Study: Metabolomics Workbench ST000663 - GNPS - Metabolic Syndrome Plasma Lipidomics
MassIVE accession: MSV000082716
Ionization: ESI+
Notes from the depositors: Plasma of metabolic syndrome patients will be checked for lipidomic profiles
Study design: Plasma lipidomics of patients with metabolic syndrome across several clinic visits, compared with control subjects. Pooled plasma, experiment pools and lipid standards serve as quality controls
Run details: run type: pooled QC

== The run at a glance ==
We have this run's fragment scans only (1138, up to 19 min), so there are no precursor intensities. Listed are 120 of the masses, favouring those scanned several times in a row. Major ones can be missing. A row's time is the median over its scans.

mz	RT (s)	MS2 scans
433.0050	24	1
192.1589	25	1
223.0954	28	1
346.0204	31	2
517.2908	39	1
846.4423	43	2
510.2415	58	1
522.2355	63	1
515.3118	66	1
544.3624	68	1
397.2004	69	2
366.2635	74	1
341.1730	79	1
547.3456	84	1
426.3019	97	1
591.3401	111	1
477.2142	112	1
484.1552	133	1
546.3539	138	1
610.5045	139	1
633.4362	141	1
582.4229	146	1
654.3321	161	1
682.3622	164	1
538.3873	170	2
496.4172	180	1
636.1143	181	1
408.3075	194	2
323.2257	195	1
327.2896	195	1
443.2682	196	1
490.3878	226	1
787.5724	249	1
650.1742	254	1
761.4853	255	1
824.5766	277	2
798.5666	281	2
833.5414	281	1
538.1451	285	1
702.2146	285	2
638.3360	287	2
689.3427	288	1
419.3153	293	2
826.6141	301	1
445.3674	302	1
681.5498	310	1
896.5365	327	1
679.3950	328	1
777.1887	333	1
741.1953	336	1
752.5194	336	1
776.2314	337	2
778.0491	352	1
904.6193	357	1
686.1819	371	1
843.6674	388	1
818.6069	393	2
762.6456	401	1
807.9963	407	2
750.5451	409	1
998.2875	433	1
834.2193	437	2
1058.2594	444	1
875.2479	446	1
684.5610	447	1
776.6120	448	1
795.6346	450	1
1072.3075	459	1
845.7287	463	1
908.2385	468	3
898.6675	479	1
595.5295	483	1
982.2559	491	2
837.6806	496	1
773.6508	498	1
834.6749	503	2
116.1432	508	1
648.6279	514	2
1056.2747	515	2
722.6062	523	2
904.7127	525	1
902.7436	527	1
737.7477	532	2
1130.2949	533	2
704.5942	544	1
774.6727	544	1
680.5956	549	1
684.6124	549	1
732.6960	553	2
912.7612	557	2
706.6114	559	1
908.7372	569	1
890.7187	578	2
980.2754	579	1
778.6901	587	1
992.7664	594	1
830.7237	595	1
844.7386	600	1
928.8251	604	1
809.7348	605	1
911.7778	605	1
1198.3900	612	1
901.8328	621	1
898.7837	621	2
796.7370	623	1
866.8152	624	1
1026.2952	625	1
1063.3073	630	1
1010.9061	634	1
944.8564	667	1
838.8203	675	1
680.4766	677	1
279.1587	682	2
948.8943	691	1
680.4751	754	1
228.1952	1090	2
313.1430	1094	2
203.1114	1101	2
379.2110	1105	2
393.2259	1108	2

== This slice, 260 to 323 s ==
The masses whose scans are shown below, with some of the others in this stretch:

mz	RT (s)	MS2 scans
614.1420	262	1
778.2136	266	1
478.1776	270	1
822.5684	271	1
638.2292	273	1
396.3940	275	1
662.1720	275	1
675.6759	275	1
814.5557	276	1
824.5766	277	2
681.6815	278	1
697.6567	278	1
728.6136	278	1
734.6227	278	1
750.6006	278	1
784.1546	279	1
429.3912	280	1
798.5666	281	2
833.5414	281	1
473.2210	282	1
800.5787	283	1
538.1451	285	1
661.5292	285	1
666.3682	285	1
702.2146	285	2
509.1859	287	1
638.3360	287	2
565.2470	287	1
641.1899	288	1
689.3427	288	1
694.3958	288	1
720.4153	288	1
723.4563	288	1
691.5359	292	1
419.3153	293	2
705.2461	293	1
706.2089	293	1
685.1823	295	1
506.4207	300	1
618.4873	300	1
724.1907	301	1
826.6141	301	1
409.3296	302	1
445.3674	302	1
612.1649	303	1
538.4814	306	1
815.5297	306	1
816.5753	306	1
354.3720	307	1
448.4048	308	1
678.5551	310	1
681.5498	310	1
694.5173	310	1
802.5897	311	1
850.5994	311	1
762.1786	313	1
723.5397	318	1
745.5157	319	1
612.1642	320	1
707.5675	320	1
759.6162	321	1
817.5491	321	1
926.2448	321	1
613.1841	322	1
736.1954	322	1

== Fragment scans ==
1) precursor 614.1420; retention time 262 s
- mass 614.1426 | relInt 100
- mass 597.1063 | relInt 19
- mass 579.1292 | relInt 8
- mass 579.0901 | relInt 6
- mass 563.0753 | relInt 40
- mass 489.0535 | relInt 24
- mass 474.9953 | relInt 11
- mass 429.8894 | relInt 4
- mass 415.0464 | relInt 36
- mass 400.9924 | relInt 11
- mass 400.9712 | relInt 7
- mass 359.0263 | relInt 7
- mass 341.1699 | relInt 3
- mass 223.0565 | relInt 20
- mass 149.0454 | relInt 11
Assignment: Formula candidates: C22H29N3NaO16+ 0.09. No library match.

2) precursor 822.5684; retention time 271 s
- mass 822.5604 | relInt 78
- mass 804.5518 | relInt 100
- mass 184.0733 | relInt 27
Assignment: Probably PC 38:6;O, C46H80NO9P, as [M+H]+. (p = 0.83).
Fragment ions: 184.0733 = C5H15NO4P+; 804.5518 = C46H79NO8P+ (loss of H2O); 822.5604 = C46H81NO9P+ precursor

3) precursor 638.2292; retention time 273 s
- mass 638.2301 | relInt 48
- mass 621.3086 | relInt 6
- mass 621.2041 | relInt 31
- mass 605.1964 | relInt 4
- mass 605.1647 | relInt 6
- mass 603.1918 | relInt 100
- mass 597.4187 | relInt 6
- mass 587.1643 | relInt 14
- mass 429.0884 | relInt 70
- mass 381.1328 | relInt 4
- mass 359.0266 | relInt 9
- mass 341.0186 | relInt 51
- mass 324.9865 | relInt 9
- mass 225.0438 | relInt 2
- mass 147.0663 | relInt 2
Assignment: Reads as siloxane background ion. (p = 0.95)

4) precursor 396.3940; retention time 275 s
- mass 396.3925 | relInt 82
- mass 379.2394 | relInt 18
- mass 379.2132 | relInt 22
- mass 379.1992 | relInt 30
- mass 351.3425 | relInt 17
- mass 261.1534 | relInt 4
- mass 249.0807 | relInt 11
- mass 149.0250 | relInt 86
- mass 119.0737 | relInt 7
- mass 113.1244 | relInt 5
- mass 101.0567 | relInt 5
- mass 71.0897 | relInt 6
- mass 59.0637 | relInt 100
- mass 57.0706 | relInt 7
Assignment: Best ion formula, uncertain: C24H50N3O+. This ion alone may not settle the call.

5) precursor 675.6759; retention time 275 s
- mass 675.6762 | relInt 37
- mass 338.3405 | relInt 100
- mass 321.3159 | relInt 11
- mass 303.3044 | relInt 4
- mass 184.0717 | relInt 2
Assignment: Ion formula C44H87N2O2+; adduct and structure open. (p = 0.98). Class: Fatty Acyls.
Fragment ions: 303.3044 = C22H39+; 321.3159 = C22H41O+; 338.3405 = C22H44NO+; 675.6762 = C44H87N2O2+ precursor

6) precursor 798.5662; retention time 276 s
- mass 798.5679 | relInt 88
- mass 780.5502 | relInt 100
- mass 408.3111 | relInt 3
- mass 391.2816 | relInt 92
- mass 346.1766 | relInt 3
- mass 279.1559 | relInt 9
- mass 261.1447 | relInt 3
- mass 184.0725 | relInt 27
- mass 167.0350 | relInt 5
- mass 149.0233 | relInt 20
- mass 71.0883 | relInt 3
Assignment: Likely formula C44H80NO9P ([M+H]+, ion C44H81NO9P+). (p = 0.90). Class: Glycerophospholipids.
Fragment ions: 149.0233 = C8H5O3+; 184.0725 = C5H15NO4P+; 391.2816 = C24H39O4+; 780.5502 = C44H79NO8P+ (loss of H2O); 798.5679 = C44H81NO9P+ precursor

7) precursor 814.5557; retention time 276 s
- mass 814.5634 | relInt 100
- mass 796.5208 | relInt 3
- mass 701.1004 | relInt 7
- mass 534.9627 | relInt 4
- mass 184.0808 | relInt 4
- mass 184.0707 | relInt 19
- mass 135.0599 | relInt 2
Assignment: Best ion formula, uncertain: C44H81NO10P+.

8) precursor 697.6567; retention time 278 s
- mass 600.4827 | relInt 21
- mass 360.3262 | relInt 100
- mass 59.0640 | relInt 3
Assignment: Best ion formula, uncertain: C44H86N2NaO2+. (p = 0.55).
Fragment ions: 360.3262 = C24H42NO+

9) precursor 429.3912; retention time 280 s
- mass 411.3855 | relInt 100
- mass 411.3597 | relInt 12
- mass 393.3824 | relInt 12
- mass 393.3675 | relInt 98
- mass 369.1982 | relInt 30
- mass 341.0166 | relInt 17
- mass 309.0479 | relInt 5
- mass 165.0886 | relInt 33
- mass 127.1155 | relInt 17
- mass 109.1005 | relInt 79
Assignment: Best ion formula, uncertain: C26H53O4+. This ion alone may not settle the call.

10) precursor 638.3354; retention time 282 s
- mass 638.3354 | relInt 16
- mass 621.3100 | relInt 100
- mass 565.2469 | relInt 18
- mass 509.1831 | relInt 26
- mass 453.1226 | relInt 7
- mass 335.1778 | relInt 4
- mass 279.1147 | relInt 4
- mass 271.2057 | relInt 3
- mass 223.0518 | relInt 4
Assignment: Best ion formula, uncertain: C33H54NO7P2+. (p = 0.59).
Fragment ions: 453.1226 = C21H27O7P2+; 509.1831 = C25H35O7P2+; 565.2469 = C29H43O7P2+ (loss of C4H11N); 621.3100 = C33H51O7P2+ (loss of NH3); 638.3354 = C33H54NO7P2+ precursor
Candidates for C33H50O7P2 [M+NH4]+, with the chance of each: CC(C)(C)c1ccc(OP2OCC3(CO2)COP(=O)(Oc2ccc(C(C)(C)C)cc2C(C)(C)C)OC3)c(C(C)(C)C)c1 (0.39); something else (0.61)

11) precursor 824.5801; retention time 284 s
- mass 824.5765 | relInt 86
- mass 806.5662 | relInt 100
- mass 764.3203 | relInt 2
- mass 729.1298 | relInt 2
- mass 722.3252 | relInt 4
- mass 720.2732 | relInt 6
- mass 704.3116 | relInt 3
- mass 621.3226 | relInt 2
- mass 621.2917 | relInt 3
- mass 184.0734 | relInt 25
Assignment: Best ion formula, uncertain: C46H83NO9P+. (p = 0.59).
Fragment ions: 184.0734 = C5H15NO4P+; 806.5662 = C46H81NO8P+ (loss of H2O); 824.5765 = C46H83NO9P+ precursor

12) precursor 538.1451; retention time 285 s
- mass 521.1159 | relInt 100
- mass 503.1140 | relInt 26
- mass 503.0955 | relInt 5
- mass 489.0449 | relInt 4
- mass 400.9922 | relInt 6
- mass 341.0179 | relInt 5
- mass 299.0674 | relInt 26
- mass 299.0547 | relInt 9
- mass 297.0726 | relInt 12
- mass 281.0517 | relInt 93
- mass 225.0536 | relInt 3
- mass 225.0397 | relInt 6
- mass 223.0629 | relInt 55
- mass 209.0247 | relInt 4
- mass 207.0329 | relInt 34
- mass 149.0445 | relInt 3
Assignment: Reads as siloxane background ion. (p = 0.95)

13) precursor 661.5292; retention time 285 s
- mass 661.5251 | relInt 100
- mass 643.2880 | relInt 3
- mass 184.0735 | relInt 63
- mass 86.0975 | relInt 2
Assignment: Likely formula C36H73N2O6P ([M+H]+, ion C36H74N2O6P+). (p = 0.99). Class: Sphingolipids.
Fragment ions: 184.0735 = C5H15NO4P+; 661.5251 = C36H74N2O6P+ precursor

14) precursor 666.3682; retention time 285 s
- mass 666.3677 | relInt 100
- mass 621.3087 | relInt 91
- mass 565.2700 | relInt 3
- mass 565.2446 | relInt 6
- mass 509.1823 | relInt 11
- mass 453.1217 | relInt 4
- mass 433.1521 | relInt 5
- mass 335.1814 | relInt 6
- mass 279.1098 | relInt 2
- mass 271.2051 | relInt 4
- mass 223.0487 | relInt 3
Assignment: Formula only (level 4): C37H44FN9O2, [M+H]+.
Fragment ions: 335.1814 = C23H24FO+; 453.1217 = C23H14FN8O2+; 509.1823 = C27H22FN8O2+; 565.2446 = C31H30FN8O2+; 621.3087 = C35H38FN8O2+ (loss of C2H7N); 666.3677 = C37H45FN9O2+ precursor

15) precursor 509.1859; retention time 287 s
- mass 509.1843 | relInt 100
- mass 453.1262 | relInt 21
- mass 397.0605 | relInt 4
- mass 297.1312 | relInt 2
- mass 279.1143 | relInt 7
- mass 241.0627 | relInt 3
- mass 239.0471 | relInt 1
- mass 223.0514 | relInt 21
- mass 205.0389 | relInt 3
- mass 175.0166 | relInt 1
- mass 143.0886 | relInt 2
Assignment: Reads as metal adduct ion. (p = 0.66)

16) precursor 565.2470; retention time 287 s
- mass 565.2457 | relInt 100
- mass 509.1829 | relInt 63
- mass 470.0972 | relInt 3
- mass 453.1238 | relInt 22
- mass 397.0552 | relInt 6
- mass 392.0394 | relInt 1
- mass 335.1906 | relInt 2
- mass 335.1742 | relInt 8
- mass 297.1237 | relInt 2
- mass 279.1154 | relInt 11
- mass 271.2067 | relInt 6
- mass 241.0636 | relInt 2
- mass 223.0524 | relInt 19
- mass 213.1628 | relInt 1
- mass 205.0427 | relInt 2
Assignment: Best ion formula, uncertain: C29H43O7P2+. (p = 0.58).
Fragment ions: 223.0524 = C11H12O3P+; 271.2067 = C19H27O+; 335.1742 = C12H33O6P2+; 453.1238 = C21H27O7P2+; 509.1829 = C25H35O7P2+ (loss of C4H8); 565.2457 = C29H43O7P2+ precursor

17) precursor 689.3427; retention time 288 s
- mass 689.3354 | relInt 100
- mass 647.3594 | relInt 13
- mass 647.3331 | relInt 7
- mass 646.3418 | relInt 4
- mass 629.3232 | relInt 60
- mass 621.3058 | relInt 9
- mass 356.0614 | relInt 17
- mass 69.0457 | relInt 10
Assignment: Neutral losses: C2H2O to 647.3331, C2H4O2 to 629.3232. No confident formula. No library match.

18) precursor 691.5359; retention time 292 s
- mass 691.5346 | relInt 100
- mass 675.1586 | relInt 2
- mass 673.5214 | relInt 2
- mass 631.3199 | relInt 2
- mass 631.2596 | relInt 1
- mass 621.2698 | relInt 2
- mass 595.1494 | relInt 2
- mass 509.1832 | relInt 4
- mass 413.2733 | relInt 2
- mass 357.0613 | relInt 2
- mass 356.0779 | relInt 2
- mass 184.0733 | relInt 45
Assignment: Probably SM 32:1;O3, C37H75N2O7P, as [M+H]+. (p = 0.83).
Fragment ions: 184.0733 = C5H15NO4P+; 691.5346 = C37H76N2O7P+ precursor

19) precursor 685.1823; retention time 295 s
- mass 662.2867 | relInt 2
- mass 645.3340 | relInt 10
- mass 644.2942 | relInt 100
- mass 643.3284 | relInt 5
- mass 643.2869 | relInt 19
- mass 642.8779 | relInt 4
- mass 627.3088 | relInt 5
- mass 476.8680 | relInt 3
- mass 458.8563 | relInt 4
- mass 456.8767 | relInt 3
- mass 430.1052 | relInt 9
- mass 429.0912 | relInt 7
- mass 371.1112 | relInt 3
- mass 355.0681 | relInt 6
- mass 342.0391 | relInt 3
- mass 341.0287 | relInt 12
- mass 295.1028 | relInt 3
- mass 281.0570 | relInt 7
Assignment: Reads as siloxane background ion. This scan alone may not settle the call. (p = 0.80)

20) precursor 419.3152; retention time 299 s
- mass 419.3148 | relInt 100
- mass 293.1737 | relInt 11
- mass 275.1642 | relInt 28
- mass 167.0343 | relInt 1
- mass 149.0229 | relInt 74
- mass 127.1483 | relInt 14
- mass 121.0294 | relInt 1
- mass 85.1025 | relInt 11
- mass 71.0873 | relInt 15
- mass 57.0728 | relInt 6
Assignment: Ion formula C26H43O4+; adduct and structure open. (p = 0.99). Class: Benzene and substituted derivatives.
Fragment ions: 127.1483 = C9H19+; 149.0229 = C8H5O3+; 275.1642 = C17H23O3+; 293.1737 = C17H25O4+; 419.3148 = C26H43O4+ precursor

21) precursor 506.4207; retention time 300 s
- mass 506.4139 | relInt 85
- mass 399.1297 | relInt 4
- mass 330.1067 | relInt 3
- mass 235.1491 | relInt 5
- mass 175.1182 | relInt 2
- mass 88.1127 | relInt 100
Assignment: Formula candidates: C31H56NO4+ 0.59. The first would be C31H55NO4 as [M+H]+. Under C31H56NO4+: assigned ions: 235.1491 C18H19+, 88.1127 C5H14N+. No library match.

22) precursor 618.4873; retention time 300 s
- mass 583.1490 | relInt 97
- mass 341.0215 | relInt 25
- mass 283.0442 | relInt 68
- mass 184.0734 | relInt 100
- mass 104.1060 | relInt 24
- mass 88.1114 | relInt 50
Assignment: Best ion formula, uncertain: C34H69NO6P+. This scan alone may not settle the call.

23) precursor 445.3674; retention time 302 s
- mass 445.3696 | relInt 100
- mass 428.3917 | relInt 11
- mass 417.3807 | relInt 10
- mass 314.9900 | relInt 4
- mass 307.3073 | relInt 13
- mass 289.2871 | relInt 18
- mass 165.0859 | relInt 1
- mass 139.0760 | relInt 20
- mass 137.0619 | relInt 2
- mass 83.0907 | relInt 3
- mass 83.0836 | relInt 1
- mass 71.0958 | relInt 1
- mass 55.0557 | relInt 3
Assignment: Best ion formula, uncertain: C29H49O3+.

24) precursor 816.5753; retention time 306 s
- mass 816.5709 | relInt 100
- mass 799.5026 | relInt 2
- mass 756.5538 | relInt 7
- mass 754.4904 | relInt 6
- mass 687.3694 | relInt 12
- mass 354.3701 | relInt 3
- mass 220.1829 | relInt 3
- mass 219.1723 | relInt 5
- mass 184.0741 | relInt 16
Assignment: A weak lead: PC 36:3;O2, C44H82NO10P, [M+H]+.

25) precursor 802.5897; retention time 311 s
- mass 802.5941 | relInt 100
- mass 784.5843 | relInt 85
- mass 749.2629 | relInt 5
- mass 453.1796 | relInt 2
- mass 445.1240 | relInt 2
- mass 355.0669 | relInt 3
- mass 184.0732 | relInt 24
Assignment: A weak lead: PC 36:2;O, C44H84NO9P, [M+H]+. This scan alone may not settle the call. (p = 0.69).
Fragment ions: 184.0732 = C5H15NO4P+; 784.5843 = C44H83NO8P+ (loss of H2O); 802.5941 = C44H85NO9P+ precursor

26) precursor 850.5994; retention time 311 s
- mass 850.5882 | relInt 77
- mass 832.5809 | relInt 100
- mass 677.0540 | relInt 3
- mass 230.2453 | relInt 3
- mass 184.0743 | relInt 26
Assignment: Probably PC 40:6;O, C48H84NO9P, as [M+H]+. (p = 0.82).
Fragment ions: 832.5809 = C48H83NO8P+ (loss of H2O); 850.5882 = C48H85NO9P+ precursor

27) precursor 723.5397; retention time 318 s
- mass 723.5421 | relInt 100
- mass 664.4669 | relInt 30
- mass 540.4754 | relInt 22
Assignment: A weak lead: SM 34:2;O2, C39H77N2O6P, [M+Na]+. (p = 0.55).
Fragment ions: 664.4669 = C36H68NNaO6P+ (loss of C3H9N); 723.5421 = C39H77N2NaO6P+ precursor

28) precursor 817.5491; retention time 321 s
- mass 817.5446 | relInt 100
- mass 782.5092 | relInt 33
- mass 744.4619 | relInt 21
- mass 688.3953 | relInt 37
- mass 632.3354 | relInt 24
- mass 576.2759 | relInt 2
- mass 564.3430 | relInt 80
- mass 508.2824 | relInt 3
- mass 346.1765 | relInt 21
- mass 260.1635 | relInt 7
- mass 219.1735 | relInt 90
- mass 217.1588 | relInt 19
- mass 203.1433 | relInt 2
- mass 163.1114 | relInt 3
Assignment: Likely formula C48H69N3O7 ([M+NH4]+, ion C48H73N4O7+). (p = 0.74). Class: Benzene and substituted derivatives.
Fragment ions: 217.1588 = C15H21O+; 219.1735 = C15H23O+; 260.1635 = C16H22NO2+; 346.1765 = C18H24N3O4+; 564.3430 = C33H46N3O5+; 632.3354 = C36H46N3O7+; 688.3953 = C40H54N3O7+; 782.5092 = C48H68N3O6+ (loss of H2O + NH3); 817.5446 = C48H73N4O7+ precursor
Candidates for C48H69N3O7 [M+NH4]+, with the chance of each: CC(C)(C)c1cc(Cn2c(=O)n(Cc3cc(C(C)(C)C)c(O)c(C(C)(C)C)c3)c(=O)n(C(O)c3cc(C(C)(C)C)c(O)c(C(C)(C)C)c3)c2=O)cc(C(C)(C)C)c1O (in silico) (0.12); CC(C)(C)c1cc(Cn2c(=O)n(Cc3cc(C(C)(C)C)c(O)c(C(C)(C)C)c3)c(=O)n(Cc3cc(C(C)(C)C)c(O)c(C(C)(C)CO)c3)c2=O)cc(C(C)(C)C)c1O (in silico) (0.04); something else (0.84)

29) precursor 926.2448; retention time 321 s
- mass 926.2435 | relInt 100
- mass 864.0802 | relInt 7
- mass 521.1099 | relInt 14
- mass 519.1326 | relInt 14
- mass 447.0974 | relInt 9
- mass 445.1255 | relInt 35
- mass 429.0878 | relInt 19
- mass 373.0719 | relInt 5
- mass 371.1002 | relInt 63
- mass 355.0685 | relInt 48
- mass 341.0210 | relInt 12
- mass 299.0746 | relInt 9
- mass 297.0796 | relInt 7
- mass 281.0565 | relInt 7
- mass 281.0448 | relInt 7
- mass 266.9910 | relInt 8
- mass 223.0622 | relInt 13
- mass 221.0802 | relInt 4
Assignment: Reads as siloxane background ion. (p = 0.95)

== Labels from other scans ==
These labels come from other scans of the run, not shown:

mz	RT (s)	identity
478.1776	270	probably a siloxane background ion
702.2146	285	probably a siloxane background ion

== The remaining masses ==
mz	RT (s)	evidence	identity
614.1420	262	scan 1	unassigned
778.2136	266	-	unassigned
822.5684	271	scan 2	likely PC 38:6;O, C46H80NO9P [M+H]+
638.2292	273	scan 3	probably a siloxane background ion
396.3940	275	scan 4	tentatively C24H50N3O+
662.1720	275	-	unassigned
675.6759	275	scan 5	C44H87N2O2+
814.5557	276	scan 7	tentatively C44H81NO10P+
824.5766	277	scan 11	tentatively C46H83NO9P+
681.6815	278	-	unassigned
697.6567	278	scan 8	tentatively C44H86N2NaO2+
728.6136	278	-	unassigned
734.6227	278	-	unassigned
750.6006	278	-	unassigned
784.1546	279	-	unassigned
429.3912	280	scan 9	tentatively C26H53O4+
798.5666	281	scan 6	probably C44H80NO9P [M+H]+
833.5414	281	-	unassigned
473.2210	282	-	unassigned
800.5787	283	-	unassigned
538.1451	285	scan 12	probably a siloxane background ion
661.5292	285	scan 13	probably C36H73N2O6P [M+H]+
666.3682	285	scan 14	probably C37H44FN9O2 [M+H]+
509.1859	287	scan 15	probably a metal adduct ion
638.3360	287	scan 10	tentatively C33H54NO7P2+
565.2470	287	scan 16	tentatively C29H43O7P2+
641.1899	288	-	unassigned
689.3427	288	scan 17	unassigned
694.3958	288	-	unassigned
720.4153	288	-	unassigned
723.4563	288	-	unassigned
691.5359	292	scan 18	likely SM 32:1;O3, C37H75N2O7P [M+H]+
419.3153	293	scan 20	C26H43O4+
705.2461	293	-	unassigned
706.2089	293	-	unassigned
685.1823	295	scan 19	probably a siloxane background ion
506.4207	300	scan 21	unassigned
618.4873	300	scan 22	tentatively C34H69NO6P+
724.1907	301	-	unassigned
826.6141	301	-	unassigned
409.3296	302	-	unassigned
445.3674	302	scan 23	tentatively C29H49O3+
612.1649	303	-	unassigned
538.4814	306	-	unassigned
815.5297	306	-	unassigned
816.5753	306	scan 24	tentatively PC 36:3;O2, C44H82NO10P [M+H]+
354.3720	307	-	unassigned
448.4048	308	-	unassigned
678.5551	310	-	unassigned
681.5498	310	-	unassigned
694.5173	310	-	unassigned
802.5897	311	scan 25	tentatively PC 36:2;O, C44H84NO9P [M+H]+
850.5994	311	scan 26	likely PC 40:6;O, C48H84NO9P [M+H]+
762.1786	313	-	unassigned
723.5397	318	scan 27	tentatively SM 34:2;O2, C39H77N2O6P [M+Na]+
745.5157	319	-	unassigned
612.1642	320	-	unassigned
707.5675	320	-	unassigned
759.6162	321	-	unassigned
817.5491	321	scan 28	probably C48H69N3O7 [M+NH4]+
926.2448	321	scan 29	probably a siloxane background ion
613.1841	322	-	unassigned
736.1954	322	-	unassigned